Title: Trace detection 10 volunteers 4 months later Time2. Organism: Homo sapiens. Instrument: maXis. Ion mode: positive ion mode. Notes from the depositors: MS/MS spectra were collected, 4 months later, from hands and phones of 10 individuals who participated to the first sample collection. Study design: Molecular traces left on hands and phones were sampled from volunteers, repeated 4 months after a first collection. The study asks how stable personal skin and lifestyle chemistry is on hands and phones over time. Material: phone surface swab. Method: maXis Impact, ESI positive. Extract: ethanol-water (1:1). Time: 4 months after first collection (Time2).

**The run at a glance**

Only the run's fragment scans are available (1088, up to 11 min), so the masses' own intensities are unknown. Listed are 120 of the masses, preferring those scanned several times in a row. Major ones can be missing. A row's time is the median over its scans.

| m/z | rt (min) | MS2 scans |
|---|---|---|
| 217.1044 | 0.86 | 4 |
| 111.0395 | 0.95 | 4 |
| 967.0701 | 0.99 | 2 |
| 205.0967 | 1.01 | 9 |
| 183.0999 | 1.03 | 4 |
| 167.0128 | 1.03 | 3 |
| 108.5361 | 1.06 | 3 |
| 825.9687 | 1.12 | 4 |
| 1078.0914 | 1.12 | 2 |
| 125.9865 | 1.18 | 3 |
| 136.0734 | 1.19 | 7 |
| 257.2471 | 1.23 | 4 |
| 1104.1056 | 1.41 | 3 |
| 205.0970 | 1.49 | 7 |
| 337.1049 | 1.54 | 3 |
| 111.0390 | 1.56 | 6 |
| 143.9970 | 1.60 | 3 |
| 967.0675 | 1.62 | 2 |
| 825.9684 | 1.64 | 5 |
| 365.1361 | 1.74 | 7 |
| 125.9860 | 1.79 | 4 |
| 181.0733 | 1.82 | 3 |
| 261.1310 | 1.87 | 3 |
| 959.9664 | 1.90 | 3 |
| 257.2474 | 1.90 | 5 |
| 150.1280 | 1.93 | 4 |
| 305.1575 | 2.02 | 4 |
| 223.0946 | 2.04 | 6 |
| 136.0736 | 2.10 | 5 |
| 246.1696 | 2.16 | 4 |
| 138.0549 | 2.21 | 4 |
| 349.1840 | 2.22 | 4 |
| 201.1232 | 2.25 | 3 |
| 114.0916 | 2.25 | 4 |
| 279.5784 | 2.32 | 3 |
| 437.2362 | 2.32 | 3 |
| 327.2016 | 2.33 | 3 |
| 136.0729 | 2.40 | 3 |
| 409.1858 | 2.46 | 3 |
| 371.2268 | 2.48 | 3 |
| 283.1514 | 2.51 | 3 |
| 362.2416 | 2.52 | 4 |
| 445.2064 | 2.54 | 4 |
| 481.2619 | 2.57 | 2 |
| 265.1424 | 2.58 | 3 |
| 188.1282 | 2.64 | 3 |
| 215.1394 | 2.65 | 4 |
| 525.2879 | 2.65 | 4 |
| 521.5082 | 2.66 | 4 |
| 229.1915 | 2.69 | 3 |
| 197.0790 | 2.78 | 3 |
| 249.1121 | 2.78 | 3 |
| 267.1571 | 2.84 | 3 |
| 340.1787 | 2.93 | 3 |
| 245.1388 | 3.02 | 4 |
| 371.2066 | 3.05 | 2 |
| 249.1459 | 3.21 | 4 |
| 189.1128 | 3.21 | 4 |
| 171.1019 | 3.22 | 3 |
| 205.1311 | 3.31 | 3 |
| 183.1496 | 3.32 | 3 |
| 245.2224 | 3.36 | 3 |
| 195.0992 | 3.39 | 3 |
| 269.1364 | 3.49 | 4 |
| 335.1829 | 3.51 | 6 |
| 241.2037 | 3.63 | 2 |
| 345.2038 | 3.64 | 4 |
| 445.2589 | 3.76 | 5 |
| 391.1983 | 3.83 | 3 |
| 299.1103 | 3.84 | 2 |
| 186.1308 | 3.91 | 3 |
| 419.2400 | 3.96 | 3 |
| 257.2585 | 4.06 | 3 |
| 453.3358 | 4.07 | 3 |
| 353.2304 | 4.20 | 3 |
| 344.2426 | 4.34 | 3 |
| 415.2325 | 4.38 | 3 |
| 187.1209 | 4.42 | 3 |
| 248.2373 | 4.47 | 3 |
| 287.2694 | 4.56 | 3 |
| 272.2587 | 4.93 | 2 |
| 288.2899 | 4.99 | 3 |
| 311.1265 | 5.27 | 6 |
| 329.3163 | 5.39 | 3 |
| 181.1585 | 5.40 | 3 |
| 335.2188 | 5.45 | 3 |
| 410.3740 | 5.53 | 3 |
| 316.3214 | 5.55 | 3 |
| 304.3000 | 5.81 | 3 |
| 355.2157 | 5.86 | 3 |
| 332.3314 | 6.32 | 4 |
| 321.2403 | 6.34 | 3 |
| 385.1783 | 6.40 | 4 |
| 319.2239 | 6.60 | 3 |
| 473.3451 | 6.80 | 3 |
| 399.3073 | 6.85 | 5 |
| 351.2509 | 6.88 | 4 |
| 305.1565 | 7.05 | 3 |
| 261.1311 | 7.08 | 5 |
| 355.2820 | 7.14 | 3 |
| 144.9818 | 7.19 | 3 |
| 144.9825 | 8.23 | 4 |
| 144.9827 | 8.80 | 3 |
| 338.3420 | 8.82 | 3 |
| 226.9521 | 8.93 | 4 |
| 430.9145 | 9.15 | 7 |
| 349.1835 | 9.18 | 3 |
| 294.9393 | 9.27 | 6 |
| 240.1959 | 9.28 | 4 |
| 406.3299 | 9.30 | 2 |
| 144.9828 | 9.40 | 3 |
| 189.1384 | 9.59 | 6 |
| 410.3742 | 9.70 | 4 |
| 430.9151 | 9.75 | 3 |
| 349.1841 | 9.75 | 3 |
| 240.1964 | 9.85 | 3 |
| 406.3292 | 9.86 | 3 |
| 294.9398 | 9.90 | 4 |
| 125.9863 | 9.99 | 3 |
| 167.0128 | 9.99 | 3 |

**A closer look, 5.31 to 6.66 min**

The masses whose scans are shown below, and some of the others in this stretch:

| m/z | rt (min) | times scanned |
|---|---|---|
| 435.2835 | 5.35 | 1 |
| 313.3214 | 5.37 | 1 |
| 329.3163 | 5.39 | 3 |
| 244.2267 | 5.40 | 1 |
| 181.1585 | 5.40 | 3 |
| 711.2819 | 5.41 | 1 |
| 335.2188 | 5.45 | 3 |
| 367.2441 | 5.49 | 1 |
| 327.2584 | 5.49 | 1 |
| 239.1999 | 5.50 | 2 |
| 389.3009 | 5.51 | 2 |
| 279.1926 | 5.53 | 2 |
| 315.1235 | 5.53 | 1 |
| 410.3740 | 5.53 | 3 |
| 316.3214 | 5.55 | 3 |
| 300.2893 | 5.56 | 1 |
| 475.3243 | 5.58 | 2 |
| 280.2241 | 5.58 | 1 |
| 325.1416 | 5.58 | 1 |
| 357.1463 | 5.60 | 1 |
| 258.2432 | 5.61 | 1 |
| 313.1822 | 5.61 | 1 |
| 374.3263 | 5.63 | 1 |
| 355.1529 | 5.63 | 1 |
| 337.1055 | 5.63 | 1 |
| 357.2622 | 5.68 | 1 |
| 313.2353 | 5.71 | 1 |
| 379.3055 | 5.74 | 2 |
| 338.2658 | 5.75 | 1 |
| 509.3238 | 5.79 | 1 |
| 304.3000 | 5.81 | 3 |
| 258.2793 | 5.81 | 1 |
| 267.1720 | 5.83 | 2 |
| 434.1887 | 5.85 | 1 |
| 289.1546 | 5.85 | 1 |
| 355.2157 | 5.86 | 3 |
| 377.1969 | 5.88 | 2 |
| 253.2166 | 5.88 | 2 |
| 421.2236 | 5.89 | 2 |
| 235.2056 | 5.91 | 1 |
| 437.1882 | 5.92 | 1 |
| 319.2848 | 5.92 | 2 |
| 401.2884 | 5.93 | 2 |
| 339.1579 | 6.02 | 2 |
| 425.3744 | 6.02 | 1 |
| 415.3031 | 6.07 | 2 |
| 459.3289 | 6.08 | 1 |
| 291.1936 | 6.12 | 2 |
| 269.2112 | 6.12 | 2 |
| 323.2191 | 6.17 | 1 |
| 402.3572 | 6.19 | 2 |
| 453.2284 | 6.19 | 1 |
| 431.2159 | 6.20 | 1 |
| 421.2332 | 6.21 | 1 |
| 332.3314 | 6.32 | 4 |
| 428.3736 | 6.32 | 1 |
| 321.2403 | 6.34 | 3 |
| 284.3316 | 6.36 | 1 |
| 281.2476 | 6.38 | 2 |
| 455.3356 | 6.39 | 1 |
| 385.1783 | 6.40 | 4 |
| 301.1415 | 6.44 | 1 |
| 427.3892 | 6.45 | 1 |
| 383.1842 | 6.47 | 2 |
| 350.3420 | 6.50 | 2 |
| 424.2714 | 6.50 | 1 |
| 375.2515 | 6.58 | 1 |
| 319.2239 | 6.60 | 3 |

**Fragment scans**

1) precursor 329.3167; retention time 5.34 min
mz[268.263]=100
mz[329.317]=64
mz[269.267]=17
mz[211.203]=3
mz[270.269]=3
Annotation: [M+H]+ of C19H40N2O2; probably N,N-dimethyl-3-(tetradecanoylamino)propan-1-amine oxide, CCCCCCCCCCCCCC(=O)NCCC[N+](C)(C)[O-] or a near isomer. Class: Fatty Acyls.
Peak formulas, by exact mass: m/z 268.263 C17H34NO+ (loss of C2H7NO); m/z 329.317 precursor

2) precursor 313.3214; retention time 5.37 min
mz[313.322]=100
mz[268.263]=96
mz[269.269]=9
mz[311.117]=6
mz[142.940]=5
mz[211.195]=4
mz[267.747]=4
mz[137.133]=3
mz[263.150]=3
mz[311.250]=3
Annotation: Likely formula C19H40N2O ([M+H]+, ion C19H41N2O+).
Peak formulas, by exact mass: m/z 268.263 C17H34NO+ (loss of C2H7N); m/z 313.322 precursor
Chance of each structure for C19H40N2O [M+H]+: N-[3-(dimethylamino)propyl]tetradecanamide, CCCCCCCCCCCCCC(=O)NCCCN(C)C (46%); N-[2-(dimethylamino)ethyl]pentadecanamide, CCCCCCCCCCCCCCC(=O)NCCN(C)C (3%); something else (51%)

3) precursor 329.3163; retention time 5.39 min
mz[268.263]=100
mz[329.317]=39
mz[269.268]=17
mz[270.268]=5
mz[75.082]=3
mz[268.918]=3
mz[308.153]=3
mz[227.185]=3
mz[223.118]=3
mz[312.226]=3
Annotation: [M+H]+ of C19H40N2O2; probably N,N-dimethyl-3-(tetradecanoylamino)propan-1-amine oxide, CCCCCCCCCCCCCC(=O)NCCC[N+](C)(C)[O-] or a near isomer. Class: Fatty Acyls.
Peak formulas, by exact mass: m/z 268.263 C17H34NO+ (loss of C2H7NO); m/z 329.317 precursor

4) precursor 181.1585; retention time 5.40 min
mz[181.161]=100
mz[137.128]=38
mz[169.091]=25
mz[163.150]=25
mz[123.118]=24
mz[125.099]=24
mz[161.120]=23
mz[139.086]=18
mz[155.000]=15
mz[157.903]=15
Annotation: Ion formula probably C12H21O+.

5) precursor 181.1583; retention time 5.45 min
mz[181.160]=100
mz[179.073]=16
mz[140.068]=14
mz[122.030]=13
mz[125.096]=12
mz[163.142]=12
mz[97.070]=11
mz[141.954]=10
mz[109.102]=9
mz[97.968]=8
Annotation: Ion formula probably C12H21O+. This scan alone may not settle the call.

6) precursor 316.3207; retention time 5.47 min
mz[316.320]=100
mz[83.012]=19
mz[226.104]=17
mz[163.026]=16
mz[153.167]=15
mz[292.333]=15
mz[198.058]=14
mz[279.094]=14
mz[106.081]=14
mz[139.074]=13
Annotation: Ion formula probably C19H42NO2+. This scan alone may not settle the call. Much of the strong signal is not assigned to this ion.

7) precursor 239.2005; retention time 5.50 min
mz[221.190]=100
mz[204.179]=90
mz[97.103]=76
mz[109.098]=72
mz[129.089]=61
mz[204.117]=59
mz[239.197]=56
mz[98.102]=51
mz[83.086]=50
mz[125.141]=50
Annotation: Ion formula C15H27O2+; adduct and structure open. Much of the strong signal is not assigned to this ion.

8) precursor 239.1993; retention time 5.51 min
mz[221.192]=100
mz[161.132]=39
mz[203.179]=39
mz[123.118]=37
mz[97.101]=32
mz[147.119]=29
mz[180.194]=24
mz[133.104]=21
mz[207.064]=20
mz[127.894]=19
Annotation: Ion formula probably C15H27O2+. Much of the strong signal is not assigned to this ion.

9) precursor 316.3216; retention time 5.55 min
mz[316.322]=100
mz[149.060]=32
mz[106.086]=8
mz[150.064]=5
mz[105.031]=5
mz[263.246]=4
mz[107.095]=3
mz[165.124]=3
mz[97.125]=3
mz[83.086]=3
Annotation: Ion formula probably C19H42NO2+. This scan alone may not settle the call.

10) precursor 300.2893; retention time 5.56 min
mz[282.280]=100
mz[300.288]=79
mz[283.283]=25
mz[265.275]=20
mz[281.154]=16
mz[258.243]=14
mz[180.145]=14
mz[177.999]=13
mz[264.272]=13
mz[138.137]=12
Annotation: Ion formula C18H38NO2+; adduct and structure open.

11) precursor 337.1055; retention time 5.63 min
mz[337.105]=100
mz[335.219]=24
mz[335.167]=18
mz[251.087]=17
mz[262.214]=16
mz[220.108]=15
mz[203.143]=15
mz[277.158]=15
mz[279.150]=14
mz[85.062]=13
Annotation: Ion formula probably C18H18NaO5+. Another ion of the same compound would help confirm this.

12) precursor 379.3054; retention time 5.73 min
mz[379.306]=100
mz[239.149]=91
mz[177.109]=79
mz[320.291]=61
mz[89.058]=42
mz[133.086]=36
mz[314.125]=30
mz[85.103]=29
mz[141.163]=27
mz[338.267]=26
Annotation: Ion formula probably C20H43O6+.

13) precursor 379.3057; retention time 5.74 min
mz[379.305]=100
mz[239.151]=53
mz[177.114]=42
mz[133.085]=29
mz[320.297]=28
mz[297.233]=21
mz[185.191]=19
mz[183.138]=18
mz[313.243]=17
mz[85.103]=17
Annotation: Ion formula probably C20H43O6+. This scan alone may not settle the call.

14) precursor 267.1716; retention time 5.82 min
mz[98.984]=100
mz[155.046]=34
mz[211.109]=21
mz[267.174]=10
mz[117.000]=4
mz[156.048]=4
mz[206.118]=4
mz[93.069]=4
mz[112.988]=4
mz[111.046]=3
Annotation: [M+H]+ of C12H27O4P, probably Tributyl phosphate, CCCCOP(=O)(OCCCC)OCCCC. Class: Organic phosphoric acids and derivatives.
Peak formulas, by exact mass: m/z 98.984 H4O4P+; m/z 155.046 C4H12O4P+; m/z 211.109 C8H20O4P+ from *OP(=O)(OCCCC)OCCCC; m/z 267.174 precursor
Chance of each structure for C12H27O4P [M+H]+: Tributyl phosphate, CCCCOP(=O)(OCCCC)OCCCC (88%); something else (12%)

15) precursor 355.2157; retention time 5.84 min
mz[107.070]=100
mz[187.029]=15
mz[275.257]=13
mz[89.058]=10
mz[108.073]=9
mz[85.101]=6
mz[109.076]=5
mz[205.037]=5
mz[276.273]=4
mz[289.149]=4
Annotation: [M+H]+ of C16H34O6S; probably 2-(2-dodecoxyethoxy)ethyl hydrogen sulfate, CCCCCCCCCCCCOCCOCCOS(=O)(=O)O or a near isomer. Class: Organic sulfuric acids and derivatives.
Peak formulas, by exact mass: m/z 85.101 C6H13+; m/z 89.058 C4H9O2+; m/z 107.070 C4H11O3+; m/z 187.029 C4H11O6S+; m/z 275.257 C16H35O3+ (loss of SO3); m/z 289.149 C14H25O4S+

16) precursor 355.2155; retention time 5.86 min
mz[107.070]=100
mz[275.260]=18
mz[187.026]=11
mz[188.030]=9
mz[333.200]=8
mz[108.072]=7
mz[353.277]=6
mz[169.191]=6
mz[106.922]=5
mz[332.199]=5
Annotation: [M+H]+ of C16H34O6S; probably 2-(2-dodecoxyethoxy)ethyl hydrogen sulfate, CCCCCCCCCCCCOCCOCCOS(=O)(=O)O or a near isomer. Class: Organic sulfuric acids and derivatives. This scan alone may not settle the call.
Peak formulas, by exact mass: m/z 107.070 C4H11O3+; m/z 187.026 C4H11O6S+; m/z 275.260 C16H35O3+ (loss of SO3)

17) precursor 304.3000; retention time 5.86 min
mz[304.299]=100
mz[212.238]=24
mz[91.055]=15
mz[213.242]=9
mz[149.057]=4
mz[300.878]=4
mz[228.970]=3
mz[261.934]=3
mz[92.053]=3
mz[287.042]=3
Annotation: Ion formula probably C21H38N+. This scan alone may not settle the call.
Peak formulas, by exact mass: m/z 91.055 C7H7+; m/z 212.238 C14H30N+ (loss of C7H8); m/z 304.299 precursor

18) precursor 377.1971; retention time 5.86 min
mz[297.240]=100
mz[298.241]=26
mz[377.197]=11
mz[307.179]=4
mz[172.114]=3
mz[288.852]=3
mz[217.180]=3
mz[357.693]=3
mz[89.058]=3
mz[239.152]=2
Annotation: Appears at about the same time as scan 15, and the two masses fit one molecule, C16H34O6S, as [M+H]+ there and [M+Na]+ here. So this ion is probably C16H34NaO6S+.
Peak formulas, by exact mass: m/z 297.240 C16H34NaO3+ (loss of SO3); m/z 377.197 precursor
Chance of each structure for C16H34O6S [M+Na]+: 2-(2-dodecoxyethoxy)ethyl hydrogen sulfate, CCCCCCCCCCCCOCCOCCOS(=O)(=O)O (46%); something else (54%)

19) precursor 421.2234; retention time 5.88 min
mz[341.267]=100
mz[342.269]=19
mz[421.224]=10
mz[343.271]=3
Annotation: [M+Na]+ of C18H38O7S; probably 2-[2-(2-dodecoxyethoxy)ethoxy]ethyl hydrogen sulfate, CCCCCCCCCCCCOCCOCCOCCOS(=O)(=O)O or a near isomer.
Peak formulas, by exact mass: m/z 341.267 C18H38NaO4+ (loss of SO3); m/z 421.224 precursor

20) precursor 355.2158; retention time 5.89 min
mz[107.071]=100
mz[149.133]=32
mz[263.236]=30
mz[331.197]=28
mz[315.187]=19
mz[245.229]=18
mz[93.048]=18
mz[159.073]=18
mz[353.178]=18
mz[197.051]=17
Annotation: Ion formula probably C16H35O6S+. This scan alone may not settle the call. Much of the strong signal is not assigned to this ion.

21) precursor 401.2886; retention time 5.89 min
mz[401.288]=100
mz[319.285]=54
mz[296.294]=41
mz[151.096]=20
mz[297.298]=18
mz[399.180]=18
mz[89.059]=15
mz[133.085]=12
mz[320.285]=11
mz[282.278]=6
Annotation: Ion formula probably C22H41O6+. This scan alone may not settle the call.
Peak formulas, by exact mass: m/z 151.096 C6H15O4+; m/z 319.285 C18H39O4+ (loss of C4H2O2); m/z 401.288 precursor

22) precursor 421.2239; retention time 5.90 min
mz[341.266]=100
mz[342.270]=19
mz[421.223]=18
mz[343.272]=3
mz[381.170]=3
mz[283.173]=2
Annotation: [M+Na]+ of C18H38O7S; probably 2-[2-(2-dodecoxyethoxy)ethoxy]ethyl hydrogen sulfate, CCCCCCCCCCCCOCCOCCOCCOS(=O)(=O)O or a near isomer.
Peak formulas, by exact mass: m/z 341.266 C18H38NaO4+ (loss of SO3); m/z 421.223 precursor

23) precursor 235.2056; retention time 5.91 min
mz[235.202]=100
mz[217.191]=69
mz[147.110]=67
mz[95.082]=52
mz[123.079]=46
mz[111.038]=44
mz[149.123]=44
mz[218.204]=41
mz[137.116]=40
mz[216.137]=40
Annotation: Ion formula probably C16H27O+. Another ion of the same compound would help confirm this. Much of the strong signal is not assigned to this ion.

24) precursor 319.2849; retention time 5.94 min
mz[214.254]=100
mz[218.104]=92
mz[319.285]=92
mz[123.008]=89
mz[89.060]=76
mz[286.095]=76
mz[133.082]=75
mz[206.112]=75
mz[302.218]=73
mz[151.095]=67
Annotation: Ion formula C18H39O4+; adduct and structure open. This scan alone may not settle the call.

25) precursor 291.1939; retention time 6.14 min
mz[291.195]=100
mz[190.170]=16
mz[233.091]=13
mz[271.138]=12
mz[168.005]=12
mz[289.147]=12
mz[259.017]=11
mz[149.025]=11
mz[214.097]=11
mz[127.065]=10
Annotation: Ion formula probably C16H28NaO3+. Another ion of the same compound would help confirm this.

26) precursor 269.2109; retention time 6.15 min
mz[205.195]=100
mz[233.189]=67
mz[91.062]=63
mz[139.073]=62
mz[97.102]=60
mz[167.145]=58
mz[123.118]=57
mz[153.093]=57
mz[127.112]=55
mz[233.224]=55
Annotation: Ion formula probably C16H29O3+. Much of the strong signal is not assigned to this ion.

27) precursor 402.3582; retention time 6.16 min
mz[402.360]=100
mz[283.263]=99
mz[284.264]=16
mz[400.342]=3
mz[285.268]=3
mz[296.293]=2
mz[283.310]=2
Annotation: Tentatively 2-hexadecanoyloxyethyl-bis(2-hydroxyethyl)-methylazanium, CCCCCCCCCCCCCCCC(=O)OCC[N+](C)(CCO)CCO or a related isomer (C23H48NO4, [M]+).
Peak formulas, by exact mass: m/z 283.263 C18H35O2+; m/z 402.360 precursor

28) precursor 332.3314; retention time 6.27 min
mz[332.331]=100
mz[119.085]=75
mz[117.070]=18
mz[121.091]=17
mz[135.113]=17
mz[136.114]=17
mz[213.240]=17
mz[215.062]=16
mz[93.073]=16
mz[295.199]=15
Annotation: Ion formula C23H42N+; adduct and structure open.

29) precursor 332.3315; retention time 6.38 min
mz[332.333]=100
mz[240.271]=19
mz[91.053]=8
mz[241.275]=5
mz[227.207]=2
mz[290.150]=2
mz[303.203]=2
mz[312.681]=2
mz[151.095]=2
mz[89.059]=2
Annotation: Tentatively Benzyl-dimethyl-tetradecylammonium, CCCCCCCCCCCCCC[N+](C)(C)Cc1ccccc1 or a related isomer (C23H42N, [M]+). Class: Benzene and substituted derivatives.
Peak formulas, by exact mass: m/z 91.053 C7H7+; m/z 240.271 C16H34N+ (loss of C7H8); m/z 332.333 precursor

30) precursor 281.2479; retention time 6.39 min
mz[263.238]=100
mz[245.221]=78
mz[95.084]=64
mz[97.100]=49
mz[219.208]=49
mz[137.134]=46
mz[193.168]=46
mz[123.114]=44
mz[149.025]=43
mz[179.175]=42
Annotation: Ion formula probably C18H33O2+. Much of the strong signal is not assigned to this ion.

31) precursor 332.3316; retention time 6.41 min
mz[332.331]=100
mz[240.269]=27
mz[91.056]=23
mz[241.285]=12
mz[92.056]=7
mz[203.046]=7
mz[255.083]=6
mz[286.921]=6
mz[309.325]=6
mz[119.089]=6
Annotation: [M]+ of C23H42N: Benzyl-dimethyl-tetradecylammonium, CCCCCCCCCCCCCC[N+](C)(C)Cc1ccccc1, or an isomer much like it.

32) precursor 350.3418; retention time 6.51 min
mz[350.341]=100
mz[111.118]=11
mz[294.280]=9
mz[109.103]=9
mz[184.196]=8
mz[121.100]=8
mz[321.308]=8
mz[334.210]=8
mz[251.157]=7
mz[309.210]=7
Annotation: Ion formula probably C23H44NO+.

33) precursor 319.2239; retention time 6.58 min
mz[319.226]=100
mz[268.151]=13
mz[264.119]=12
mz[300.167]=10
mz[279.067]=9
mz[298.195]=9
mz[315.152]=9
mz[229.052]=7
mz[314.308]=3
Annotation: Ion formula probably C18H32NaO3+. Another ion of the same compound would help confirm this.

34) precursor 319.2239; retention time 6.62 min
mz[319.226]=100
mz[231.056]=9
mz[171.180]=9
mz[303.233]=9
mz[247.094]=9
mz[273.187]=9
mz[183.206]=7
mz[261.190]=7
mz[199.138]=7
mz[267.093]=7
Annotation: Ion formula probably C18H32NaO3+. Another ion of the same compound would help confirm this.

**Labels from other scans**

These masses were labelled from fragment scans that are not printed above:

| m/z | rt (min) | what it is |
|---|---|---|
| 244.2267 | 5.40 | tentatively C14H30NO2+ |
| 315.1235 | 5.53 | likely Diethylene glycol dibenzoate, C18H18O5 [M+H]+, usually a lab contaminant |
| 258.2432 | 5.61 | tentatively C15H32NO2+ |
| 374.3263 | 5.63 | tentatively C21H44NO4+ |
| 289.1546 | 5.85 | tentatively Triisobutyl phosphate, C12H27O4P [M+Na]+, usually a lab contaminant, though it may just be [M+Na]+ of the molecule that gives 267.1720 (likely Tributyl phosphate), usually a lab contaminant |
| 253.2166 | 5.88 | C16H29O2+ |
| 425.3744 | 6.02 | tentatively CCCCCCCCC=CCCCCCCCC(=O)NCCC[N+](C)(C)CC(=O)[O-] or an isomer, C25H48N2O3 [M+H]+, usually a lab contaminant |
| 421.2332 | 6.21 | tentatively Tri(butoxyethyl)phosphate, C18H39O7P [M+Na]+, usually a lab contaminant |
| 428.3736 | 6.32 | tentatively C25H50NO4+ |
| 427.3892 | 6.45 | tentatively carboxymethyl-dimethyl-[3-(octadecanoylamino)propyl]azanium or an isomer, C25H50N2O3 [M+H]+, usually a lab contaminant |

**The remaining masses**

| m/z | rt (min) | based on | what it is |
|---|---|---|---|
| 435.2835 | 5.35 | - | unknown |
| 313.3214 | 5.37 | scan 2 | probably C19H40N2O [M+H]+ |
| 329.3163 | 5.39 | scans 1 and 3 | likely N,N-dimethyl-3-(tetradecanoylamino)propan-1-amine oxide or an isomer, C19H40N2O2 [M+H]+, usually a lab contaminant |
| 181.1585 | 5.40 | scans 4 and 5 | tentatively C12H21O+ |
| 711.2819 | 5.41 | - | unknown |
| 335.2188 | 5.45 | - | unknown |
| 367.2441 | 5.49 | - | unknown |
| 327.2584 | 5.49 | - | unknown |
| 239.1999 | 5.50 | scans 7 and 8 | probably C15H27O2+ (the spectrum may be mixed) |
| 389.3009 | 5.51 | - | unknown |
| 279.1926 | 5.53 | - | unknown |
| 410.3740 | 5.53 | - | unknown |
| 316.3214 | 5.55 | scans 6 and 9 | tentatively C19H42NO2+ (the spectrum may be mixed) |
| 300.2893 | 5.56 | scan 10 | probably C18H38NO2+ |
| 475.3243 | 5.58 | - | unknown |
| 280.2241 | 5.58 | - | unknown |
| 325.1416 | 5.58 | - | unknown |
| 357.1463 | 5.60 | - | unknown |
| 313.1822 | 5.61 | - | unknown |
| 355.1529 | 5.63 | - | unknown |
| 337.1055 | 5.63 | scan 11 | tentatively C18H18NaO5+ |
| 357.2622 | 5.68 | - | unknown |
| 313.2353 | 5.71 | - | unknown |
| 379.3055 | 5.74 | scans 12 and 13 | tentatively C20H43O6+ |
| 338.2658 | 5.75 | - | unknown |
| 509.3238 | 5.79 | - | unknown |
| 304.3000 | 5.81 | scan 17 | tentatively C21H38N+ |
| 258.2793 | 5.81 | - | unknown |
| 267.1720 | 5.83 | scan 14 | likely Tributyl phosphate, C12H27O4P [M+H]+, usually a lab contaminant |
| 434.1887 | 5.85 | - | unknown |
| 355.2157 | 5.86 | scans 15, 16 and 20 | likely 2-(2-dodecoxyethoxy)ethyl hydrogen sulfate or an isomer, C16H34O6S [M+H]+, usually a lab contaminant |
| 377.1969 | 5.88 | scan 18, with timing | probably [M+Na]+ of the molecule that gives 355.2157 (likely 2-(2-dodecoxyethoxy)ethyl hydrogen sulfate or an isomer), usually a lab contaminant |
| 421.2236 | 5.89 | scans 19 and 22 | likely 2-[2-(2-dodecoxyethoxy)ethoxy]ethyl hydrogen sulfate or an isomer, C18H38O7S [M+Na]+, usually a lab contaminant |
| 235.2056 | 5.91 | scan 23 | tentatively C16H27O+ (the spectrum may be mixed) |
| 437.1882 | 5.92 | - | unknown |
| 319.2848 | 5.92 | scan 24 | probably C18H39O4+ |
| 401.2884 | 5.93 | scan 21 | tentatively C22H41O6+ |
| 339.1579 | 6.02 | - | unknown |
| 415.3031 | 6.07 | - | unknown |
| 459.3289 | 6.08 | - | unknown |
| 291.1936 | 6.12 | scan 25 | tentatively C16H28NaO3+ |
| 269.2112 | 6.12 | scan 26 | tentatively C16H29O3+ (the spectrum may be mixed) |
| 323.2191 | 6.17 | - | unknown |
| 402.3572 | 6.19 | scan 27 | tentatively 2-hexadecanoyloxyethyl-bis(2-hydroxyethyl)-methylazanium or an isomer, C23H48NO4 [M]+, usually a lab contaminant |
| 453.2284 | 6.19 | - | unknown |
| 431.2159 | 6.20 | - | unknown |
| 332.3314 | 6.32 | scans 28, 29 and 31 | likely Benzyl-dimethyl-tetradecylammonium or an isomer, C23H42N [M]+, usually a lab contaminant |
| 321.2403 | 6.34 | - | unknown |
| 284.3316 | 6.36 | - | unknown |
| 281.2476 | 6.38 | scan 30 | tentatively C18H33O2+ (the spectrum may be mixed) |
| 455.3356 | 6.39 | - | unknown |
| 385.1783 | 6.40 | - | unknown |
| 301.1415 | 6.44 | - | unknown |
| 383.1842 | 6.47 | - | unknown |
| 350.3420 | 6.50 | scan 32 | tentatively C23H44NO+ |
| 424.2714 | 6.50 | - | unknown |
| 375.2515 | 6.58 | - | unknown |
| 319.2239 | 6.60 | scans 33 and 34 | tentatively C18H32NaO3+ |

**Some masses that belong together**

- At 5.86 min, 2 masses probably come from one molecule, likely 2-(2-dodecoxyethoxy)ethyl hydrogen sulfate or an isomer (C16H34O6S), usually a lab contaminant: 355.2157 [M+H]+ and 377.1969 [M+Na]+.